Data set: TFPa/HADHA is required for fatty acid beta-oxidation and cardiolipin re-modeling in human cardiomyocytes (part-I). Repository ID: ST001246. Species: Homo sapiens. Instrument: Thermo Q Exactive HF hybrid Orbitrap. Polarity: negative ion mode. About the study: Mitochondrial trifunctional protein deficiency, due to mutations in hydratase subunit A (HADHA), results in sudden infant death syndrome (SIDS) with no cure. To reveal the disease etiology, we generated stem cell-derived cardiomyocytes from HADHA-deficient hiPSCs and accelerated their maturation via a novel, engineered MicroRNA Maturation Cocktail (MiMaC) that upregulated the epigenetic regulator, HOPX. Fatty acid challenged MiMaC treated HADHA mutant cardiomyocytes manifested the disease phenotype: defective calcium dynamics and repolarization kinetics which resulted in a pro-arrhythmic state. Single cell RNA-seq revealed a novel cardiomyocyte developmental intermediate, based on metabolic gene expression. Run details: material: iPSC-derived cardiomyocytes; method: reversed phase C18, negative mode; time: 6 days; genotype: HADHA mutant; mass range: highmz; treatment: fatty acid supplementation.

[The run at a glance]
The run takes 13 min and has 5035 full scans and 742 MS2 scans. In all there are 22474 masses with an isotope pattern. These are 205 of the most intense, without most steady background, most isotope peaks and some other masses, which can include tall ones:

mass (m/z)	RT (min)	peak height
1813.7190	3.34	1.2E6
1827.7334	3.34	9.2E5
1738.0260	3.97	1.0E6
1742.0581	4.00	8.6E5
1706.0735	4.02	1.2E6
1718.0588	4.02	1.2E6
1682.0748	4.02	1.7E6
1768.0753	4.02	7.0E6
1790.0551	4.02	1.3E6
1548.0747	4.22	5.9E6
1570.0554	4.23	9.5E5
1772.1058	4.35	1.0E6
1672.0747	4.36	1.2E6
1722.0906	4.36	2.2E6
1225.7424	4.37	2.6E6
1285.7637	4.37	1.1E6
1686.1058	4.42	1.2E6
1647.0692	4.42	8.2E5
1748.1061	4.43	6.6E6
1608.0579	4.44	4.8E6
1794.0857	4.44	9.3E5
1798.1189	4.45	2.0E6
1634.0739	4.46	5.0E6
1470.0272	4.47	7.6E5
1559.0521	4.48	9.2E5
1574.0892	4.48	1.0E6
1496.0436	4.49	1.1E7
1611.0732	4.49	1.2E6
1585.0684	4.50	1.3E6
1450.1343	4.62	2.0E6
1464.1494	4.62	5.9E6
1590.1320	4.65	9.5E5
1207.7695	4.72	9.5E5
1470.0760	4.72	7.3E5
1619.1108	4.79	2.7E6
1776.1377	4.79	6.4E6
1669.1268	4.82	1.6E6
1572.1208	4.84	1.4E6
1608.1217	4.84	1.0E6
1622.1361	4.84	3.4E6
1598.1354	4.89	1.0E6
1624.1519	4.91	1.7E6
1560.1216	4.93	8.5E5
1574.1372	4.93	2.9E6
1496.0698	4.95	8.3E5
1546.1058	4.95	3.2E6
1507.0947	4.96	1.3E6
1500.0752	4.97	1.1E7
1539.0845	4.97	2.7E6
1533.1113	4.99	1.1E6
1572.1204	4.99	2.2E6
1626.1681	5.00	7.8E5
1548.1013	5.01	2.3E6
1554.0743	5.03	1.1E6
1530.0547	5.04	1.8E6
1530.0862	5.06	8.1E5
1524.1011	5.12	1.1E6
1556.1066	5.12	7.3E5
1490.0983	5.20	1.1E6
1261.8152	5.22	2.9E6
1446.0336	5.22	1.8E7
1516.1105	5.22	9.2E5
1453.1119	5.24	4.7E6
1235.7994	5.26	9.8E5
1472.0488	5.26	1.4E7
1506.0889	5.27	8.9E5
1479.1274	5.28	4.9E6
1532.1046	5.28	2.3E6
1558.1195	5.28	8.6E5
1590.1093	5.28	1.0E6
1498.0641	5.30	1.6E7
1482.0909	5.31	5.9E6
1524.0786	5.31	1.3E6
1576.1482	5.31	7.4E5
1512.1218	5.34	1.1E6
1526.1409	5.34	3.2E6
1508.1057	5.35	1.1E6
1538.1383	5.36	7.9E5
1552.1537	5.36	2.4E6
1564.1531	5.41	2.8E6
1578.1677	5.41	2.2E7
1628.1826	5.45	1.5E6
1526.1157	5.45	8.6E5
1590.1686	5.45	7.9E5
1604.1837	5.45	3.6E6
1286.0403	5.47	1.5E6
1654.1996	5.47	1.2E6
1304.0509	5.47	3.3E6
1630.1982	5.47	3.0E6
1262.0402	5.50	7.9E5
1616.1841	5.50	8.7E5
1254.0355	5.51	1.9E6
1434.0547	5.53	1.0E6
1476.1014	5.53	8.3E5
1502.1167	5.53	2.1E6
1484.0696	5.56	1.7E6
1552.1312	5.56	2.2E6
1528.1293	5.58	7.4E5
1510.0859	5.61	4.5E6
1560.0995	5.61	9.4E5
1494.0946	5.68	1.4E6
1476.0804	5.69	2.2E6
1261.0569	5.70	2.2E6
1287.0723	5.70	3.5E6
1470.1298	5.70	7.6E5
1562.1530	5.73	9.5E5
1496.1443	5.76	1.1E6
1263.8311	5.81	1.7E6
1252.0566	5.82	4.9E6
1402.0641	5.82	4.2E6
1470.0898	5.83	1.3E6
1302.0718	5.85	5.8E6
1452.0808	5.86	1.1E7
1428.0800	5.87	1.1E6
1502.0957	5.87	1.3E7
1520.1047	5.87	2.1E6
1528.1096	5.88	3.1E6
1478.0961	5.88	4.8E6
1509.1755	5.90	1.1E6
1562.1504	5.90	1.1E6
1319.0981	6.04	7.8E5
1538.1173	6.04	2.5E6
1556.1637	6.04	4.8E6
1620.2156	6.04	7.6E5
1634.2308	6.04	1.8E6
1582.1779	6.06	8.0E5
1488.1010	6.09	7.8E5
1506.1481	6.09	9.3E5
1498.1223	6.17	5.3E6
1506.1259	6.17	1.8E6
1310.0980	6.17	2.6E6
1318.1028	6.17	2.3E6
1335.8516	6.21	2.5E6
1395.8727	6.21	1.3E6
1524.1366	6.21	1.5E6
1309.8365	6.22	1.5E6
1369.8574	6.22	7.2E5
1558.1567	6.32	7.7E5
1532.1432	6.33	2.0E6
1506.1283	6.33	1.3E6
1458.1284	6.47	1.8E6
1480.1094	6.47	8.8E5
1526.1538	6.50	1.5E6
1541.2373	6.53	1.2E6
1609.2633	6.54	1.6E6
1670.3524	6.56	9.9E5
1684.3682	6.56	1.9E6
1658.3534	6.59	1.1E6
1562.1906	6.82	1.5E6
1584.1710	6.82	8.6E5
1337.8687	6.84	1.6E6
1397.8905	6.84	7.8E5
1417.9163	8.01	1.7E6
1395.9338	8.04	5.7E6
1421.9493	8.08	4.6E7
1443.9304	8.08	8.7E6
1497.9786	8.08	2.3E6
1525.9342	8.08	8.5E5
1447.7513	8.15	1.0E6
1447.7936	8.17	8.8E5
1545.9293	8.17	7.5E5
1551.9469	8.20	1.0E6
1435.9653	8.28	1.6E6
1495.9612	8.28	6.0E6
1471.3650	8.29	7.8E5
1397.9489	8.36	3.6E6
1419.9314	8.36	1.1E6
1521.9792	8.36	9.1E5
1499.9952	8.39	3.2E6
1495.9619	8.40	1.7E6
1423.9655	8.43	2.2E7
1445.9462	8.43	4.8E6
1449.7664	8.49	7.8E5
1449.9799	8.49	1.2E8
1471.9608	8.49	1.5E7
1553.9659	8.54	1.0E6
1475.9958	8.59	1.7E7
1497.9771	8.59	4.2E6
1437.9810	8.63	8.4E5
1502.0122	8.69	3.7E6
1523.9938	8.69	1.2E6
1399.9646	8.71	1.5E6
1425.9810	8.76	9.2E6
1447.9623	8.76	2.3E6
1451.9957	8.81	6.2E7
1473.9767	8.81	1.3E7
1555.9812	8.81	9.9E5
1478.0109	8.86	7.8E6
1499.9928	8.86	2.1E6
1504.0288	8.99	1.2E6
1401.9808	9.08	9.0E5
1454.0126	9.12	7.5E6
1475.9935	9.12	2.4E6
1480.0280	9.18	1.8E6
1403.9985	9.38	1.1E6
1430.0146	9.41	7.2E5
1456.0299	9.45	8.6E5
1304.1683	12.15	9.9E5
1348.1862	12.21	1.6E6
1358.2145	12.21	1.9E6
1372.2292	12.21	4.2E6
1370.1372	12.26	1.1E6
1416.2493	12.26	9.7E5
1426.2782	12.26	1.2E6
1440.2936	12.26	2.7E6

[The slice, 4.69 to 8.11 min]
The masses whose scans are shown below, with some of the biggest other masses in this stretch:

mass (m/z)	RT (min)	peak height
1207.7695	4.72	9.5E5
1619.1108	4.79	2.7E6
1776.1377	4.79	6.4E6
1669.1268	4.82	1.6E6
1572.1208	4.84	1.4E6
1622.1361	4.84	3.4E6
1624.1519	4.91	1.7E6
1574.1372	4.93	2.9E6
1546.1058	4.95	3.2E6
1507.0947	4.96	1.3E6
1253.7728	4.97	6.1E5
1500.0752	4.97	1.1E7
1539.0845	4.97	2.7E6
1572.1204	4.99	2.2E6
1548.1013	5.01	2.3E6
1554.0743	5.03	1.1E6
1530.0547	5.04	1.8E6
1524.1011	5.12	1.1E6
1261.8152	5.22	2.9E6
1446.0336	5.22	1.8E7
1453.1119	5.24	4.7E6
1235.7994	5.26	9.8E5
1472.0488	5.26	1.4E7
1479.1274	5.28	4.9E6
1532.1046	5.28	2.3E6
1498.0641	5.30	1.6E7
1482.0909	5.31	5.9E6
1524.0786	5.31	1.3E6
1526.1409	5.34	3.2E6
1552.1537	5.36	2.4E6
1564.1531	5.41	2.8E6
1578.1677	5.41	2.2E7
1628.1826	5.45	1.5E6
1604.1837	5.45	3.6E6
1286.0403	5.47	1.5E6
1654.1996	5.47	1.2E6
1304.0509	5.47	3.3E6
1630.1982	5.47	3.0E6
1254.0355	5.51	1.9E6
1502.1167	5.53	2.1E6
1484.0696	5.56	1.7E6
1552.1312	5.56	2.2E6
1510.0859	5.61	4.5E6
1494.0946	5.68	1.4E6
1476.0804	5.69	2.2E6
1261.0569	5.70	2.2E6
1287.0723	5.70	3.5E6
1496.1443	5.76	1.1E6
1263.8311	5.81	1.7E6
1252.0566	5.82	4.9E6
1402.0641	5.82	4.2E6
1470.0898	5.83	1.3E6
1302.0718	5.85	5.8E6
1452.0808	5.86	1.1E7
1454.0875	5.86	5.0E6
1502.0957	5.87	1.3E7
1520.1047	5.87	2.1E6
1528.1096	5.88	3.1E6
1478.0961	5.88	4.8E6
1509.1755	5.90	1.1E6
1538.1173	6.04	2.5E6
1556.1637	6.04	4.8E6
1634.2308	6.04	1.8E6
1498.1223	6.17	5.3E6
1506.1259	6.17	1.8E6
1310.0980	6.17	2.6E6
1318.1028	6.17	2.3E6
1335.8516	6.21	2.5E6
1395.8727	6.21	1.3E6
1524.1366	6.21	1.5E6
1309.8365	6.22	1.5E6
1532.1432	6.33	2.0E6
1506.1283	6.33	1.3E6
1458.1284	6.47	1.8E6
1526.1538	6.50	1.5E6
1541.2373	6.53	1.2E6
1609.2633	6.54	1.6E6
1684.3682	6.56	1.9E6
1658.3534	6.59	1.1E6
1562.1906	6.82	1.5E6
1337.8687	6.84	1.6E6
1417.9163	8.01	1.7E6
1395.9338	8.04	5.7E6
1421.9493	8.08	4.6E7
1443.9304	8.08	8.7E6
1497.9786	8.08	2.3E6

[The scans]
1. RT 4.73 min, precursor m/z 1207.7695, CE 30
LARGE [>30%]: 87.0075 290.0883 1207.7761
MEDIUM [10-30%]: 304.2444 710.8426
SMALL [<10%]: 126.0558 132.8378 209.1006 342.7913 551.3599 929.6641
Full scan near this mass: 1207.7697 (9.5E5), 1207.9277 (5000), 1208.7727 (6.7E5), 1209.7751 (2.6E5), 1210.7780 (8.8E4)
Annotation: [M-H]- of C61H112N2O21; a weak lead is GM3 d20:1/18:0, CCCCCCCCCCCCCCCC=CC(O)C(COC1OC(CO)C(OC2OC(CO)C(O)C(OC3(C(=O)O)CC(O)C(NC(C)=O)C(C(O)C(O)CO)O3)C2O)C(O)C1O)NC(=O)CCCCCCCCCCCCCCCCC or something close to it.

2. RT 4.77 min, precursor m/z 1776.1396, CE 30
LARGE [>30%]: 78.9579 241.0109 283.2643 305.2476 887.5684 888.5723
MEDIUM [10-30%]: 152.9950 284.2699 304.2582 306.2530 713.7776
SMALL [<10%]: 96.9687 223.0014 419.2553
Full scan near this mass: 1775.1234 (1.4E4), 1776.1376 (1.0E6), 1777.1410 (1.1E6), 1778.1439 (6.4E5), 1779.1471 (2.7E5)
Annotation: Tentative composition C94H169O26P2-.

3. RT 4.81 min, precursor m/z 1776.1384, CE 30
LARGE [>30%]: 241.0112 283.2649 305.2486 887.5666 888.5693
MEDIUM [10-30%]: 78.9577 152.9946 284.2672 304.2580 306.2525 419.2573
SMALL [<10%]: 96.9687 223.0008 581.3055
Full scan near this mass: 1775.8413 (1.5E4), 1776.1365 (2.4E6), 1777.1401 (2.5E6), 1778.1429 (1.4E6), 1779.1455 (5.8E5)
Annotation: Tentative composition C94H169O26P2-. Some main peaks are unassigned, so the spectrum may be mixed.

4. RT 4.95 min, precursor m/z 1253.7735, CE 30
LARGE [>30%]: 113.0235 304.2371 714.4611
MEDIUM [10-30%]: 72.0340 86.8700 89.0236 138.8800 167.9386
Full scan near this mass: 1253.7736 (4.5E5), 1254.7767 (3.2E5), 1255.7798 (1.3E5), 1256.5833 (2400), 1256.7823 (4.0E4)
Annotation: Likely formula C62H114N2O23 ([M-H]-, ion C62H113N2O23-).
Structure candidates, most likely first: GA1 d18:1/18:0, CCCCCCCCCCCCCC=CC(O)C(COC1OC(CO)C(OC2OC(CO)C(OC3OC(CO)C(O)C(OC4OC(CO)C(O)C(O)C4O)C3NC(C)=O)C(O)C2O)C(O)C1O)NC(=O)CCCCCCCCCCCCCCCCC as [M-H]-, p=0.22; Gb4Cer d18:1/18:0, CCCCCCCCCCCCCC=CC(O)C(COC1OC(CO)C(OC2OC(CO)C(OC3OC(CO)C(O)C(OC4OC(CO)C(O)C(O)C4NC(C)=O)C3O)C(O)C2O)C(O)C1O)NC(=O)CCCCCCCCCCCCCCCCC as [M-H]-, p=0.05; GM3 d18:1/20:0, CCCCCCCCCCCCCC=CC(O)C(COC1OC(CO)C(OC2OC(CO)C(O)C(OC3(C(=O)O)CC(O)C(NC(C)=O)C(C(O)C(O)CO)O3)C2O)C(O)C1O)NC(=O)CCCCCCCCCCCCCCCCCCC as [M+HCOO]-, p=0.04; Gb4Cer d18:0/18:1, CCCCCCCCCCCC=CCCCCC(=O)NC(COC1OC(CO)C(OC2OC(CO)C(OC3OC(CO)C(O)C(OC4OC(CO)C(O)C(O)C4NC(C)=O)C3O)C(O)C2O)C(O)C1O)C(O)CCCCCCCCCCCCCCC as [M-H]-, p=0.04; GA1 d20:1/16:0, CCCCCCCCCCCCCCCC=CC(O)C(COC1OC(CO)C(OC2OC(CO)C(OC3OC(CO)C(O)C(OC4OC(CO)C(O)C(O)C4O)C3NC(C)=O)C(O)C2O)C(O)C1O)NC(=O)CCCCCCCCCCCCCCC as [M-H]-, p=0.04; something else, p=0.61

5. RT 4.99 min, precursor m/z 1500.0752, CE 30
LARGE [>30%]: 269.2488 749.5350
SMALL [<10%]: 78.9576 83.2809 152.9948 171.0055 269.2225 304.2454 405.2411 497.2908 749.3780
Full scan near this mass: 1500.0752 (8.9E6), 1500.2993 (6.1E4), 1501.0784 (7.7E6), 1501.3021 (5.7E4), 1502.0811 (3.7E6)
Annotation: The ion is C80H157O20P2-. Class: Glycerophospholipids. Another ion of the same compound would help confirm this.

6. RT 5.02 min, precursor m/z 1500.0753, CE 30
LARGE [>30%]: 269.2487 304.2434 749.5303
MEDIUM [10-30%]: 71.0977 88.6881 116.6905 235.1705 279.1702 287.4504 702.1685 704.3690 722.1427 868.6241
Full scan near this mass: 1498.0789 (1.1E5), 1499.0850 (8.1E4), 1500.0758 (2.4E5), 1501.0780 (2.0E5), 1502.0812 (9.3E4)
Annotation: The ion is C80H157O20P2-. Another ion of the same compound would help confirm this. Some main peaks are unassigned, so the spectrum may be mixed.

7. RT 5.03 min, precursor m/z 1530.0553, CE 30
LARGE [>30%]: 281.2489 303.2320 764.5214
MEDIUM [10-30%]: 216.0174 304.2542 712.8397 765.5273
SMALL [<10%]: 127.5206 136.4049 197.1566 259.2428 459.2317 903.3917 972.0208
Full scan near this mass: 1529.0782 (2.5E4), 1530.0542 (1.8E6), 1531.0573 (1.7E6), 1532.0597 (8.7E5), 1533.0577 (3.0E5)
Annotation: Lipid PE 38:5 (C43H76NO8P, [2M-H]-); chains and positions are not fixed. Another ion of the same compound would help confirm this.

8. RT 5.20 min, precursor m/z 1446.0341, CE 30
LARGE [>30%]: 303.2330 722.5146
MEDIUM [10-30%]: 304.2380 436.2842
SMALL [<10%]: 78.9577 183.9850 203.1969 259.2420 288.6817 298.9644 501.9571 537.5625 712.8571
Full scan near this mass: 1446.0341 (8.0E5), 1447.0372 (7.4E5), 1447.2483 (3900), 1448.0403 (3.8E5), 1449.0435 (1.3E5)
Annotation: Tentative composition C82H147N2O14P2-. Another ion of the same compound would help confirm this.

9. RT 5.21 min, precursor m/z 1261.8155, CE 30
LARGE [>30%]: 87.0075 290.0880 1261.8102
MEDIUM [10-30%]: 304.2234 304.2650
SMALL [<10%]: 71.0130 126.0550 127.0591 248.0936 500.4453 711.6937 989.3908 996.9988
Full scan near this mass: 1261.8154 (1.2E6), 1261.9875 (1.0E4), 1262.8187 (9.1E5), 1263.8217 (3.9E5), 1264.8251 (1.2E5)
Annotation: Likely formula C65H118N2O21 ([M-H]-, ion C65H117N2O21-). This scan alone may not settle the call.
Structure candidates for C65H118N2O21 [M-H]-, most likely first: GM3 d18:1/24:1, CCCCCCCCC=CCCCCCCCCCCCCCC(=O)NC(COC1OC(CO)C(OC2OC(CO)C(O)C(OC3(C(=O)O)CC(O)C(NC(C)=O)C(C(O)C(O)CO)O3)C2O)C(O)C1O)C(O)C=CCCCCCCCCCCCCC, p=0.29; GM3 d20:1/22:1, CCCCCCCCC=CCCCCCCCCCCCC(=O)NC(COC1OC(CO)C(OC2OC(CO)C(O)C(OC3(C(=O)O)CC(O)C(NC(C)=O)C(C(O)C(O)CO)O3)C2O)C(O)C1O)C(O)C=CCCCCCCCCCCCCCCC, p=0.03; GM3 d20:0/22:2, CCCCCC=CCC=CCCCCCCCCCCCC(=O)NC(COC1OC(CO)C(OC2OC(CO)C(O)C(OC3(C(=O)O)CC(O)C(NC(C)=O)C(C(O)C(O)CO)O3)C2O)C(O)C1O)C(O)CCCCCCCCCCCCCCCCC, p=0.03; something else, p=0.65

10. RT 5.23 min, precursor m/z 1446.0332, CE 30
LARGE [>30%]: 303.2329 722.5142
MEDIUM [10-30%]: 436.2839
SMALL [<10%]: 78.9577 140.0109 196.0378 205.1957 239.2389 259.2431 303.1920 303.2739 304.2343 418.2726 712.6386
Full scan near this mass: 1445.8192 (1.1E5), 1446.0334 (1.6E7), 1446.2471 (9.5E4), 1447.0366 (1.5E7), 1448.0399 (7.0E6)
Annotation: Tentative composition C82H147N2O14P2-. Class: Glycerophospholipids. Another ion of the same compound would help confirm this.

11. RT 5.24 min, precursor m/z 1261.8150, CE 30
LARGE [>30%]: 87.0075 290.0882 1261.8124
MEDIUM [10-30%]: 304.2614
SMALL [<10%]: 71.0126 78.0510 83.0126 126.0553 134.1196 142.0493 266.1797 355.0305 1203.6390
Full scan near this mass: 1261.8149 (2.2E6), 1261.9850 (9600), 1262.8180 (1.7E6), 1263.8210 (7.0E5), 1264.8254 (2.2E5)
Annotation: Likely formula C65H118N2O21 ([M-H]-, ion C65H117N2O21-). Class: Sphingolipids.
Structure candidates for C65H118N2O21 [M-H]-, most likely first: GM3 d18:1/24:1, CCCCCCCCC=CCCCCCCCCCCCCCC(=O)NC(COC1OC(CO)C(OC2OC(CO)C(O)C(OC3(C(=O)O)CC(O)C(NC(C)=O)C(C(O)C(O)CO)O3)C2O)C(O)C1O)C(O)C=CCCCCCCCCCCCCC, p=0.18; GM3 d20:1/22:1, CCCCCCCCC=CCCCCCCCCCCCC(=O)NC(COC1OC(CO)C(OC2OC(CO)C(O)C(OC3(C(=O)O)CC(O)C(NC(C)=O)C(C(O)C(O)CO)O3)C2O)C(O)C1O)C(O)C=CCCCCCCCCCCCCCCC, p=0.12; CCCCCCC=CCCCCCCCCCC(=O)NC(COC1OC(CO)C(OC2OC(CO)C(O)C(OC3(C(=O)O)CC(O)C(NC(C)=O)C(C(O)C(O)CO)O3)C2O)C(O)C1O)C(O)C=CCCCCCCCCCCCCCCCCCCC, p=0.04; something else, p=0.66

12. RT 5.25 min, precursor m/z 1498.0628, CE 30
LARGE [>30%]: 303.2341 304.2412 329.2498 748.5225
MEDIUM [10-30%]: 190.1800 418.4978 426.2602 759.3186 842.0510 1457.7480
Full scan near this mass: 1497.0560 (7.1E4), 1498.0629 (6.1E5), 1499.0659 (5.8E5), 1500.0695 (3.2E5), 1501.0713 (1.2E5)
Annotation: Likely the lipid PE O-38:6 (C43H76NO7P, [2M-H]-). Another ion of the same compound would help confirm this.

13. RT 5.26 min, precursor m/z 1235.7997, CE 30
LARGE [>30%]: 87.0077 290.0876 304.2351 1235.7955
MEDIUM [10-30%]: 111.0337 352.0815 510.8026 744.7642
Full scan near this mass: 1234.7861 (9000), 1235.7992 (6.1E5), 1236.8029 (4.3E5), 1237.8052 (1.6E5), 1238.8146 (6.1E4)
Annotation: Tentative composition C63H115N2O21-.

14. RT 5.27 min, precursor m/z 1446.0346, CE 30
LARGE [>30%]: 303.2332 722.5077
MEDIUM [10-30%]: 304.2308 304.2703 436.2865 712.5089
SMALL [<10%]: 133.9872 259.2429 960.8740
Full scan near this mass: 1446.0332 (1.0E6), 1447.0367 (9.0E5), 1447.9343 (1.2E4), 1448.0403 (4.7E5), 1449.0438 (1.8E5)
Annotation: Likely the lipid PE O-36:5 (C41H74NO7P, [2M-H]-). Another ion of the same compound would help confirm this.

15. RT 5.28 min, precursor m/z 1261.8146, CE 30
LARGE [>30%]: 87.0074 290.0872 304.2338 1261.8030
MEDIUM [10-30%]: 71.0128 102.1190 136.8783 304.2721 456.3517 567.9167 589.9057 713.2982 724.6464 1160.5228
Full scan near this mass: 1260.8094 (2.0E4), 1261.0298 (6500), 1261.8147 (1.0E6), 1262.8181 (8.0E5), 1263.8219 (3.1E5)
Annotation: Tentative composition C65H117N2O21-. This scan alone may not settle the call.

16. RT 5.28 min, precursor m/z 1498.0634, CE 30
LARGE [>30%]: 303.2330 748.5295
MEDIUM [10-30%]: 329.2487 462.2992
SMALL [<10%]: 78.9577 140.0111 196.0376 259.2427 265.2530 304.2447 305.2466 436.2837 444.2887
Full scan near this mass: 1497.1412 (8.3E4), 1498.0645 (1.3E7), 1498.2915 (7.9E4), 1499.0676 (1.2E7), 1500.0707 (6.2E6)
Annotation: Tentative composition C86H151N2O14P2-. Another ion of the same compound would help confirm this.

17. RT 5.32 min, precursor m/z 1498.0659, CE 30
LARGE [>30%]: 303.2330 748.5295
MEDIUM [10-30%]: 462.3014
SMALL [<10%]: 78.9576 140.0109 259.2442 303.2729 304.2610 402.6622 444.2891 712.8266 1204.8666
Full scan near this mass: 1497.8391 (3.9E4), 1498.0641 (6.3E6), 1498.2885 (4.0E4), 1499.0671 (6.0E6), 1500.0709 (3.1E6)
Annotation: Tentative composition C86H151N2O14P2-. Class: Glycerophospholipids. Another ion of the same compound would help confirm this.

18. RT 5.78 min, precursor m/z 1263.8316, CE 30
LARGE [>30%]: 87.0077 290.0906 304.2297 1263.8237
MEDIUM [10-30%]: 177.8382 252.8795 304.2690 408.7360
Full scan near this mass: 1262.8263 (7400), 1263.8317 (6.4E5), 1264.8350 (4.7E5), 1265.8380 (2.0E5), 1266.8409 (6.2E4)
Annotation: [M-H]- of C65H120N2O21; a weak lead is GM3 d20:1/22:0, CCCCCCCCCCCCCCCC=CC(O)C(COC1OC(CO)C(OC2OC(CO)C(O)C(OC3(C(=O)O)CC(O)C(NC(C)=O)C(C(O)C(O)CO)O3)C2O)C(O)C1O)NC(=O)CCCCCCCCCCCCCCCCCCCCC or something close to it.

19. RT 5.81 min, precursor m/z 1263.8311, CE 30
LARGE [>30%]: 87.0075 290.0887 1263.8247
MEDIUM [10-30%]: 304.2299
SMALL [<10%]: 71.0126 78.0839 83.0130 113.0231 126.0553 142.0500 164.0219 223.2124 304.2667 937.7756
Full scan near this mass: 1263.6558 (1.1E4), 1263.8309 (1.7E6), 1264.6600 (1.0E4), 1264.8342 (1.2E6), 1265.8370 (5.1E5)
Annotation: Likely formula C65H120N2O21 ([M-H]-, ion C65H119N2O21-). Class: Sphingolipids.
Structure candidates for C65H120N2O21 [M-H]-, most likely first: GM3 d18:1/24:0, CCCCCCCCCCCCCC=CC(O)C(COC1OC(CO)C(OC2OC(CO)C(O)C(OC3(C(=O)O)CC(O)C(NC(C)=O)C(C(O)C(O)CO)O3)C2O)C(O)C1O)NC(=O)CCCCCCCCCCCCCCCCCCCCCCC, p=0.28; GM3 d20:1/22:0, CCCCCCCCCCCCCCCC=CC(O)C(COC1OC(CO)C(OC2OC(CO)C(O)C(OC3(C(=O)O)CC(O)C(NC(C)=O)C(C(O)C(O)CO)O3)C2O)C(O)C1O)NC(=O)CCCCCCCCCCCCCCCCCCCCC, p=0.10; something else, p=0.62

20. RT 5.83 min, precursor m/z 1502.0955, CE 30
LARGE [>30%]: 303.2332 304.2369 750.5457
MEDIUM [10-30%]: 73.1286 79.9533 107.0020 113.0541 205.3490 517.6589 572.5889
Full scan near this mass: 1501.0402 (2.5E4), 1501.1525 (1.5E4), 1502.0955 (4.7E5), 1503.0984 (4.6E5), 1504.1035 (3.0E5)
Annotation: The ion is C86H155N2O14P2-. Class: Glycerophospholipids. Another ion of the same compound would help confirm this.

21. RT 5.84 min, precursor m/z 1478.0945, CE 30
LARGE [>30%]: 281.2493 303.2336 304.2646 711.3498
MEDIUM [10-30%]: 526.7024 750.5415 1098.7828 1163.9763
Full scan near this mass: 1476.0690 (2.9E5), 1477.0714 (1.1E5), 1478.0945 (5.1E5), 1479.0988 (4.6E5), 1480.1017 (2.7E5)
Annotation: Tentative composition C84H155N2O14P2-.

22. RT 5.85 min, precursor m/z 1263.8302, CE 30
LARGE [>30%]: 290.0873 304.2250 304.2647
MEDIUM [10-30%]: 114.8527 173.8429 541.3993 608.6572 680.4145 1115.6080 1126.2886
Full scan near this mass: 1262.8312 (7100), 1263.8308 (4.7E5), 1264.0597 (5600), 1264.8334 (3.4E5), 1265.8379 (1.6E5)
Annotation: Likely formula C65H120N2O21 ([M-H]-, ion C65H119N2O21-).

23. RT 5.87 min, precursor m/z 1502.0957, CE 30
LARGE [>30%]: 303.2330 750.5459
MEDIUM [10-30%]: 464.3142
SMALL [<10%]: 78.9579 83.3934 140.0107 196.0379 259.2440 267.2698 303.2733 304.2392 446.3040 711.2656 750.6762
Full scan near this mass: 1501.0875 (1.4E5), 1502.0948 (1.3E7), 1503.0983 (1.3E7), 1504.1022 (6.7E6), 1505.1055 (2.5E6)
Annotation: The ion is C86H155N2O14P2-. Class: Glycerophospholipids. Another ion of the same compound would help confirm this.

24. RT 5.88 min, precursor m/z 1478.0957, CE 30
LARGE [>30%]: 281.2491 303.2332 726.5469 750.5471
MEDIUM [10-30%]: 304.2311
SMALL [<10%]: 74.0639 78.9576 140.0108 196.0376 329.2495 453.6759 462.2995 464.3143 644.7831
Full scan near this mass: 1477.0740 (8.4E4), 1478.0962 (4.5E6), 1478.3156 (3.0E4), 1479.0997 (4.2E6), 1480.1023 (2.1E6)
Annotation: Tentative composition C84H155N2O14P2-.

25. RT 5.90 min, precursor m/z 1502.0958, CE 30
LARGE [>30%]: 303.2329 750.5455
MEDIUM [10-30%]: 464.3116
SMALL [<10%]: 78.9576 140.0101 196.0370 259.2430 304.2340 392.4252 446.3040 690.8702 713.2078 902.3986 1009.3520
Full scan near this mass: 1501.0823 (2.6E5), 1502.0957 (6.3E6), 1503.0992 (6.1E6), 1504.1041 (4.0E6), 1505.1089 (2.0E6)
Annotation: The ion is C86H155N2O14P2-. Class: Glycerophospholipids. Another ion of the same compound would help confirm this.

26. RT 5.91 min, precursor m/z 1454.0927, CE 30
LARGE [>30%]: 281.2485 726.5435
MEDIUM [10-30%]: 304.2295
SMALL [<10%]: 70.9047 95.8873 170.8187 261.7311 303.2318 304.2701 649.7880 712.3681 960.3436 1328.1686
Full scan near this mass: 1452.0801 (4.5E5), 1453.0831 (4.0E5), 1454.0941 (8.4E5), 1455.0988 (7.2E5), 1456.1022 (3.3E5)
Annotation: Tentative composition C82H155N2O14P2-. Class: Glycerophospholipids. Another ion of the same compound would help confirm this.

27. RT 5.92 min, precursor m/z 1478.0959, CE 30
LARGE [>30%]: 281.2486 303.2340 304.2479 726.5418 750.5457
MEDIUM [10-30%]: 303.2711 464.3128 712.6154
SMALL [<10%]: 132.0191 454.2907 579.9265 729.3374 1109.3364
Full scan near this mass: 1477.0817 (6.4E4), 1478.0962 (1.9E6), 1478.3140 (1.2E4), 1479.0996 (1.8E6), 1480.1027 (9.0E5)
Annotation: Tentative composition C84H155N2O14P2-. Another ion of the same compound would help confirm this.

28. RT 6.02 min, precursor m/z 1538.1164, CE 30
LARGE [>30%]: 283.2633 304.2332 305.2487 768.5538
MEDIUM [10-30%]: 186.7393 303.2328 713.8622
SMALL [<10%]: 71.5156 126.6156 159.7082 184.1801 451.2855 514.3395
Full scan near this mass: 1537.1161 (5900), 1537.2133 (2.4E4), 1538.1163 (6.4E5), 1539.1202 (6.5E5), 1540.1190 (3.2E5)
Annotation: The ion is C86H159N2O16P2-. Class: Glycerophospholipids. Another ion of the same compound would help confirm this.

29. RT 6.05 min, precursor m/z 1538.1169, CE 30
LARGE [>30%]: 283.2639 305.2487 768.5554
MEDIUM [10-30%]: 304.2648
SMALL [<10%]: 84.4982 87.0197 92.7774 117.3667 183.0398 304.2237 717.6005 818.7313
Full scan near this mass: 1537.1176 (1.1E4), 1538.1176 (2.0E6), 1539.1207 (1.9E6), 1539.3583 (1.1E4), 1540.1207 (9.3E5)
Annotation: The ion is C86H159N2O16P2-. Class: Glycerophospholipids. Another ion of the same compound would help confirm this.

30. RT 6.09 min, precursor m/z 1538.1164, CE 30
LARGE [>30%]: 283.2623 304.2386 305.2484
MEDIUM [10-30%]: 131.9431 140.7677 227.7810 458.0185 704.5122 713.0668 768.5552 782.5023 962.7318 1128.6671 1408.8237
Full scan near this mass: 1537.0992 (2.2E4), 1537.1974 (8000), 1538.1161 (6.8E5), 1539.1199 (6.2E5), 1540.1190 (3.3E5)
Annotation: Tentative composition C86H159N2O16P2-. Another ion of the same compound would help confirm this.

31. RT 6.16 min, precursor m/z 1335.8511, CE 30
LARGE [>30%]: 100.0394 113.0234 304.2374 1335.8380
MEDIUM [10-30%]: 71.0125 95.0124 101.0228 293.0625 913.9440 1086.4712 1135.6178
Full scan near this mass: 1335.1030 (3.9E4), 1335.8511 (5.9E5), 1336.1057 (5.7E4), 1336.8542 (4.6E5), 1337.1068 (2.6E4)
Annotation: Tentative composition C68H123N2O23-.
Structure candidates for C68H124N2O23 [M-H]-, most likely first: Gb4Cer d18:1/24:1, CCCCCCCCC=CCCCCCCCCCCCCCC(=O)NC(COC1OC(CO)C(OC2OC(CO)C(OC3OC(CO)C(O)C(OC4OC(CO)C(O)C(O)C4NC(C)=O)C3O)C(O)C2O)C(O)C1O)C(O)C=CCCCCCCCCCCCCC, p=0.39; something else, p=0.61

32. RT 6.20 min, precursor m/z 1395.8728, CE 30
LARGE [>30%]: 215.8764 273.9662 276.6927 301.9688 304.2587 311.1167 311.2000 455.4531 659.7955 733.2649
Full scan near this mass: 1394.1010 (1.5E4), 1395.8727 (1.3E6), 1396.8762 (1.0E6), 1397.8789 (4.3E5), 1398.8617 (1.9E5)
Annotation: Tentative composition C70H127N2O25-. Another ion of the same compound would help confirm this. Some main peaks are unassigned, so the spectrum may be mixed.

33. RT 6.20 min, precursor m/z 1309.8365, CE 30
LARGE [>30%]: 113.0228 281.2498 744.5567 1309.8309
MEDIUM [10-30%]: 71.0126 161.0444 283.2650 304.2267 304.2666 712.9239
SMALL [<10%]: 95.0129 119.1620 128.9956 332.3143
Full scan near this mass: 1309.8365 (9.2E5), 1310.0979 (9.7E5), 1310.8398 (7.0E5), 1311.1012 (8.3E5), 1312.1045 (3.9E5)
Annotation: Tentative composition C66H121N2O23-. The spectrum may be mixed.

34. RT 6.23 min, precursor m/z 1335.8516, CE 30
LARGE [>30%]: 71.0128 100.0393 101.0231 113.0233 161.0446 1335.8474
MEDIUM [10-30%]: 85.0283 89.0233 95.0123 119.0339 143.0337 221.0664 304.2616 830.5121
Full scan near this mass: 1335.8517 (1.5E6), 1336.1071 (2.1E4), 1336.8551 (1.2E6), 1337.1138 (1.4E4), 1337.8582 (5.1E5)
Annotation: Likely formula C68H124N2O23 ([M-H]-, ion C68H123N2O23-).

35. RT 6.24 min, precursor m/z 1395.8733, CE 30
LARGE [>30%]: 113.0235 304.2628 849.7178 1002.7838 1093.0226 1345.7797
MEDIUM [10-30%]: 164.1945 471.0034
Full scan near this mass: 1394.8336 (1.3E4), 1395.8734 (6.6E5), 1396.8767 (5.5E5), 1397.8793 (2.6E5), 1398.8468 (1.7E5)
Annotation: Appears at about the same time as scan 34, and together they fit one molecule, C68H124N2O23, as [M-H]- there and [M+CH3COO]- here. So this ion is probably C70H127N2O25-.

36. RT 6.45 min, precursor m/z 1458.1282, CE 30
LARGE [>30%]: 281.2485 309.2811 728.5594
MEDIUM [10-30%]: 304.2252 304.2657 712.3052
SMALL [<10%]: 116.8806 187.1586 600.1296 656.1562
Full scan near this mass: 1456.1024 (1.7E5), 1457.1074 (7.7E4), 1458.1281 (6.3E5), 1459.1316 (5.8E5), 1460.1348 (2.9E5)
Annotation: Tentative composition C82H159N2O14P2-. Another ion of the same compound would help confirm this.

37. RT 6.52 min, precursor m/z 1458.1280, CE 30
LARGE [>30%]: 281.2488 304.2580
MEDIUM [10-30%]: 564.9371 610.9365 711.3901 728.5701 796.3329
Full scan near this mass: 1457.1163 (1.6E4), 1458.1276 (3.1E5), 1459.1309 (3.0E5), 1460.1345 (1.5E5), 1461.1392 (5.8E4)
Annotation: Tentative composition C82H159N2O14P2-. Another ion of the same compound would help confirm this. Some main peaks are unassigned, so the spectrum may be mixed.

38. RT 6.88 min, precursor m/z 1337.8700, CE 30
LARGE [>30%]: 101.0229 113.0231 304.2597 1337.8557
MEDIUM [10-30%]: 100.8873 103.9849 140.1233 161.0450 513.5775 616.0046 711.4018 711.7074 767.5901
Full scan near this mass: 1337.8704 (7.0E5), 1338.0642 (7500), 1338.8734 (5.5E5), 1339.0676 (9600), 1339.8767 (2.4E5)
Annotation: Tentative composition C68H125N2O23-.

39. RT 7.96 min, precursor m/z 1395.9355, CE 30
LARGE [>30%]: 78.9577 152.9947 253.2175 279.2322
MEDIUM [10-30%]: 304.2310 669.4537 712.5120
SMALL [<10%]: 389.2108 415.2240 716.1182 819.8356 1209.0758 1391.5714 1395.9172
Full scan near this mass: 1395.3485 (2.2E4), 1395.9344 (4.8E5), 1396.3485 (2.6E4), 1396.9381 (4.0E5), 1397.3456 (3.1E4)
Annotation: Tentative composition C77H137O17P2-.

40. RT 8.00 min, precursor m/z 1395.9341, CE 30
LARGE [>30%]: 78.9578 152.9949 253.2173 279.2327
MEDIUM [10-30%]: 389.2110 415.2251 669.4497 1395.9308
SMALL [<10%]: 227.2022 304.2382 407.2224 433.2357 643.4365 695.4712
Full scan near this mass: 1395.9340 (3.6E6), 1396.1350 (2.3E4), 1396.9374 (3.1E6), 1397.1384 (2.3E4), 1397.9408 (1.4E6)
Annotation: Tentative composition C77H137O17P2-.

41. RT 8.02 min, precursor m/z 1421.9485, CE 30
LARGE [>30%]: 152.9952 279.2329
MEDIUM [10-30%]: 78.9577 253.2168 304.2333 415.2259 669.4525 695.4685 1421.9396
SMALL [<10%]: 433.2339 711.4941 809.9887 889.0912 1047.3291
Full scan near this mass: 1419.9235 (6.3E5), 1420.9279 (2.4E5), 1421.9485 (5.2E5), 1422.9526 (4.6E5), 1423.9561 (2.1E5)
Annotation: Likely formula C79H140O17P2 ([M-H]-, ion C79H139O17P2-). Class: Glycerophospholipids.

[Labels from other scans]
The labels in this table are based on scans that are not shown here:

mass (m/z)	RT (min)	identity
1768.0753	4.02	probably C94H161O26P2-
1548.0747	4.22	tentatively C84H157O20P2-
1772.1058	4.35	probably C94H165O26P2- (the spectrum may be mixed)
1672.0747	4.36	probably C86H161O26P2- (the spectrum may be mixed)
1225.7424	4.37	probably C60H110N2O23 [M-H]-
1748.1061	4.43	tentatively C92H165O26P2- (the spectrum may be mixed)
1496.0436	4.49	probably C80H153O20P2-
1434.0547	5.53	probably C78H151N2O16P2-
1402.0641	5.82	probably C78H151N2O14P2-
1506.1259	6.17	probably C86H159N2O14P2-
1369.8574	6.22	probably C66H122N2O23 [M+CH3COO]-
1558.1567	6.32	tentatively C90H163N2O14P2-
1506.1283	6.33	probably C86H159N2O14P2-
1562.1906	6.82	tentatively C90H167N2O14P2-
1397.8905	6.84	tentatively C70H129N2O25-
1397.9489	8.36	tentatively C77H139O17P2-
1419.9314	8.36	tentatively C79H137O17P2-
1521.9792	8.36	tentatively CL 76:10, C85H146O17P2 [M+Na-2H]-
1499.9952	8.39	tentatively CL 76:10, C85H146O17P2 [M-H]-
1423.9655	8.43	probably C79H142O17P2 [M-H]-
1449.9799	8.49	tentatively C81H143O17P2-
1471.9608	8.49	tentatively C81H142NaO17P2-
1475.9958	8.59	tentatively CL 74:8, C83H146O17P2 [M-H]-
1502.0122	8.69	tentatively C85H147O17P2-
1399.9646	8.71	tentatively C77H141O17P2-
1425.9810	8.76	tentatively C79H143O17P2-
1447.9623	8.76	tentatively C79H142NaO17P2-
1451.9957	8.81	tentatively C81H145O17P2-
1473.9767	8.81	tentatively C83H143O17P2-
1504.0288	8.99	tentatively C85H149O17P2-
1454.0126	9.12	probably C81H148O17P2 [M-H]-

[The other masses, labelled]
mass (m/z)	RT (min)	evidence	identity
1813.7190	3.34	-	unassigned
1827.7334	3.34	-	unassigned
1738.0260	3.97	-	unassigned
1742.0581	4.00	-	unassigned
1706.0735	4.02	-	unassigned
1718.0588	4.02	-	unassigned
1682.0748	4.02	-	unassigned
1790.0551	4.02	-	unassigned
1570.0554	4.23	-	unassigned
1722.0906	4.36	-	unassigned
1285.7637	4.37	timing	probably [M+CH3COO]- of the molecule that gives 1225.7424 (C60H110N2O23)
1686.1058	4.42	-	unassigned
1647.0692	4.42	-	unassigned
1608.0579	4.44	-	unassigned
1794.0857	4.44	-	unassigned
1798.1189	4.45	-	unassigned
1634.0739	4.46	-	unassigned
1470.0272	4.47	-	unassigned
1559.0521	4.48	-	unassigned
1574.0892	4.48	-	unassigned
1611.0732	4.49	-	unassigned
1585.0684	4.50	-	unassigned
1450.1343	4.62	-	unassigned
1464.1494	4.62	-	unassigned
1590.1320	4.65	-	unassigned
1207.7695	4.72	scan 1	tentatively GM3 d20:1/18:0 or an isomer, C61H112N2O21 [M-H]-
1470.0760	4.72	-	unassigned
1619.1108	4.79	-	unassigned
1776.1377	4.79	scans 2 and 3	tentatively C94H169O26P2-
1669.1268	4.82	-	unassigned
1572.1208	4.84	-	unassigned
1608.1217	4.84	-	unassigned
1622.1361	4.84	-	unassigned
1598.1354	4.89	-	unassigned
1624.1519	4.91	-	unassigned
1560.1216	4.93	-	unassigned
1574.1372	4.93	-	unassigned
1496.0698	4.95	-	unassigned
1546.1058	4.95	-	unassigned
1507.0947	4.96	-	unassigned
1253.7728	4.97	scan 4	probably C62H114N2O23 [M-H]-
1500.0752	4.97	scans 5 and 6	probably C80H157O20P2-
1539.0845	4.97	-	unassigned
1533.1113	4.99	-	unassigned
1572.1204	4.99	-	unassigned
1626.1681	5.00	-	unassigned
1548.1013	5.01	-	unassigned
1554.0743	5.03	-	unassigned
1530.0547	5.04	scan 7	likely PE 38:5, C43H76NO8P [2M-H]-
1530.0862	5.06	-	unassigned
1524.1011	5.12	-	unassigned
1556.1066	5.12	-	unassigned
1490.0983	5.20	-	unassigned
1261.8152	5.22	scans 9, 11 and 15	probably C65H118N2O21 [M-H]-
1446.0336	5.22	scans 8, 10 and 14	likely PE O-36:5, C41H74NO7P [2M-H]-
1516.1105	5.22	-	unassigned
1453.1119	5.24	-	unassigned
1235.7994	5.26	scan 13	tentatively C63H115N2O21-
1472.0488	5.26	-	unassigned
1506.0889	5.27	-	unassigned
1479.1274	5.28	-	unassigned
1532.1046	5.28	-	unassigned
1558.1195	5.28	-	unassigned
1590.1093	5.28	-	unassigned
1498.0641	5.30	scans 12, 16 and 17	likely PE O-38:6, C43H76NO7P [2M-H]-
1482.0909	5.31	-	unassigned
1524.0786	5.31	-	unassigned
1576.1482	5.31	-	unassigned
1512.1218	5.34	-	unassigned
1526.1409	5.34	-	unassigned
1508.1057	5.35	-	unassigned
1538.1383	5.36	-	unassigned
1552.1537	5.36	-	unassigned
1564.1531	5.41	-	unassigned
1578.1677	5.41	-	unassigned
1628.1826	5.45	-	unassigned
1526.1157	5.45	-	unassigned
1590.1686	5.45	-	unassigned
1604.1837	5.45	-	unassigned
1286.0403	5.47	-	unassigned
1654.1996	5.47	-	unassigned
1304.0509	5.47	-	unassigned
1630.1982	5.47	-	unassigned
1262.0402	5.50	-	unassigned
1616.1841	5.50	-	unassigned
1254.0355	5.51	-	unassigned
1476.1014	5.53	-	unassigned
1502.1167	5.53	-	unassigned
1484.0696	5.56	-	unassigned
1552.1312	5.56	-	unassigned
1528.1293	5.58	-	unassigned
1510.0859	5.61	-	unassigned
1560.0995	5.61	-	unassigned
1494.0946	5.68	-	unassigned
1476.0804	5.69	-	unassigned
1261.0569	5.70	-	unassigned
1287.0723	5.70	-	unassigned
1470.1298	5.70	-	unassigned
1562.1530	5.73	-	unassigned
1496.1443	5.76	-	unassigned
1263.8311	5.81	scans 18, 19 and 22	tentatively GM3 d20:1/22:0 or an isomer, C65H120N2O21 [M-H]-
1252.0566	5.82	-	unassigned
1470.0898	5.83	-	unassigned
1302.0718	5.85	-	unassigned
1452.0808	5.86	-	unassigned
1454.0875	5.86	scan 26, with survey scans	probably an isotope peak of 1452.0808, and not the ion that its scan alone suggests
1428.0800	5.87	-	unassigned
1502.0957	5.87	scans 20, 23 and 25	probably C86H155N2O14P2-
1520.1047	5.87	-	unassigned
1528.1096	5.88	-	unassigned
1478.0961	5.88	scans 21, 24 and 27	tentatively C84H155N2O14P2-
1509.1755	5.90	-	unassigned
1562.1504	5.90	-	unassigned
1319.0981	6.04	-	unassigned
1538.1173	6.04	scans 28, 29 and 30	probably C86H159N2O16P2-
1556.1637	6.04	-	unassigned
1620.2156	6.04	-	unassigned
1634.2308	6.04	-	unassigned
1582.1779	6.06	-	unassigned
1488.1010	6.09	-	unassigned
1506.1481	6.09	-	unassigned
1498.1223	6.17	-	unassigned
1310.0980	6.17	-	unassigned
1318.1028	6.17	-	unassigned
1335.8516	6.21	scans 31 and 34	probably C68H124N2O23 [M-H]-
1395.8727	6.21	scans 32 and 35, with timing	probably [M+CH3COO]- of the molecule that gives 1335.8516 (C68H124N2O23)
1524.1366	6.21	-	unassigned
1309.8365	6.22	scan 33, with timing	probably [M-H]- of the molecule that gives 1369.8574 (C66H122N2O23)
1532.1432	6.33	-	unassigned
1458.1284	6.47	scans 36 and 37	tentatively C82H159N2O14P2-
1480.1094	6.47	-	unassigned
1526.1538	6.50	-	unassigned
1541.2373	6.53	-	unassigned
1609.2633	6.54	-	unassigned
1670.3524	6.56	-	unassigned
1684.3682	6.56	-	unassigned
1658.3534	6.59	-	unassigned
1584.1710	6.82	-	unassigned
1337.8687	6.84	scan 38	tentatively C68H125N2O23-
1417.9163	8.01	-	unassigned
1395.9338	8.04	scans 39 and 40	tentatively C77H137O17P2-
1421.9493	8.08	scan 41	probably C79H140O17P2 [M-H]-
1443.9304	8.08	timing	probably [M+Na-2H]- of the molecule that gives 1421.9493 (C79H140O17P2)
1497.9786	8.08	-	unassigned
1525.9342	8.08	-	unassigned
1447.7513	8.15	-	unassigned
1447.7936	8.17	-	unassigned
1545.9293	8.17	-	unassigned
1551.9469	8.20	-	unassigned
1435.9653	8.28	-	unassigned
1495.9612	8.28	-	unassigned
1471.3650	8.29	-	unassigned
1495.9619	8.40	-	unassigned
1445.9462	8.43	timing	probably [M+Na-2H]- of the molecule that gives 1423.9655 (C79H142O17P2)
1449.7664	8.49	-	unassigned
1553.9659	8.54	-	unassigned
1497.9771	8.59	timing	probably [M+Na-2H]- of the molecule that gives 1475.9958 (tentatively CL 74:8)
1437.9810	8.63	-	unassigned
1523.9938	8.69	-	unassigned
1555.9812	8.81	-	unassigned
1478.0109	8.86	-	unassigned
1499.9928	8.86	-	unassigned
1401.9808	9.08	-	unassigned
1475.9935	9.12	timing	probably [M+Na-2H]- of the molecule that gives 1454.0126 (C81H148O17P2)
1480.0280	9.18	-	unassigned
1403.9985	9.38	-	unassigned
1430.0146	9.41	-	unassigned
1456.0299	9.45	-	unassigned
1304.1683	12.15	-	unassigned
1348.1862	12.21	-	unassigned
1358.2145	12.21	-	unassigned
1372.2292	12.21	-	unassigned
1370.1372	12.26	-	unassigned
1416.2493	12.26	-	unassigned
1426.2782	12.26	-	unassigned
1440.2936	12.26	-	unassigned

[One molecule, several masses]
- At 4.37 min, 2 masses probably come from one molecule, C60H110N2O23: 1225.7424 [M-H]- and 1285.7637 [M+CH3COO]-.
- At 6.21 min, 2 masses probably come from one molecule, C68H124N2O23: 1335.8516 [M-H]- and 1395.8727 [M+CH3COO]-.
- At 6.22 min, 2 masses probably come from one molecule, C66H122N2O23: 1369.8574 [M+CH3COO]- and 1309.8365 [M-H]-.
- At 8.08 min, 2 masses probably come from one molecule, C79H140O17P2: 1421.9493 [M-H]- and 1443.9304 [M+Na-2H]-.
- At 8.43 min, 2 masses probably come from one molecule, C79H142O17P2: 1423.9655 [M-H]- and 1445.9462 [M+Na-2H]-.
- At 8.59 min, 2 masses probably come from one molecule, tentatively CL 74:8 (C83H146O17P2): 1475.9958 [M-H]- and 1497.9771 [M+Na-2H]-.
- At 9.12 min, 2 masses probably come from one molecule, C81H148O17P2: 1454.0126 [M-H]- and 1475.9935 [M+Na-2H]-.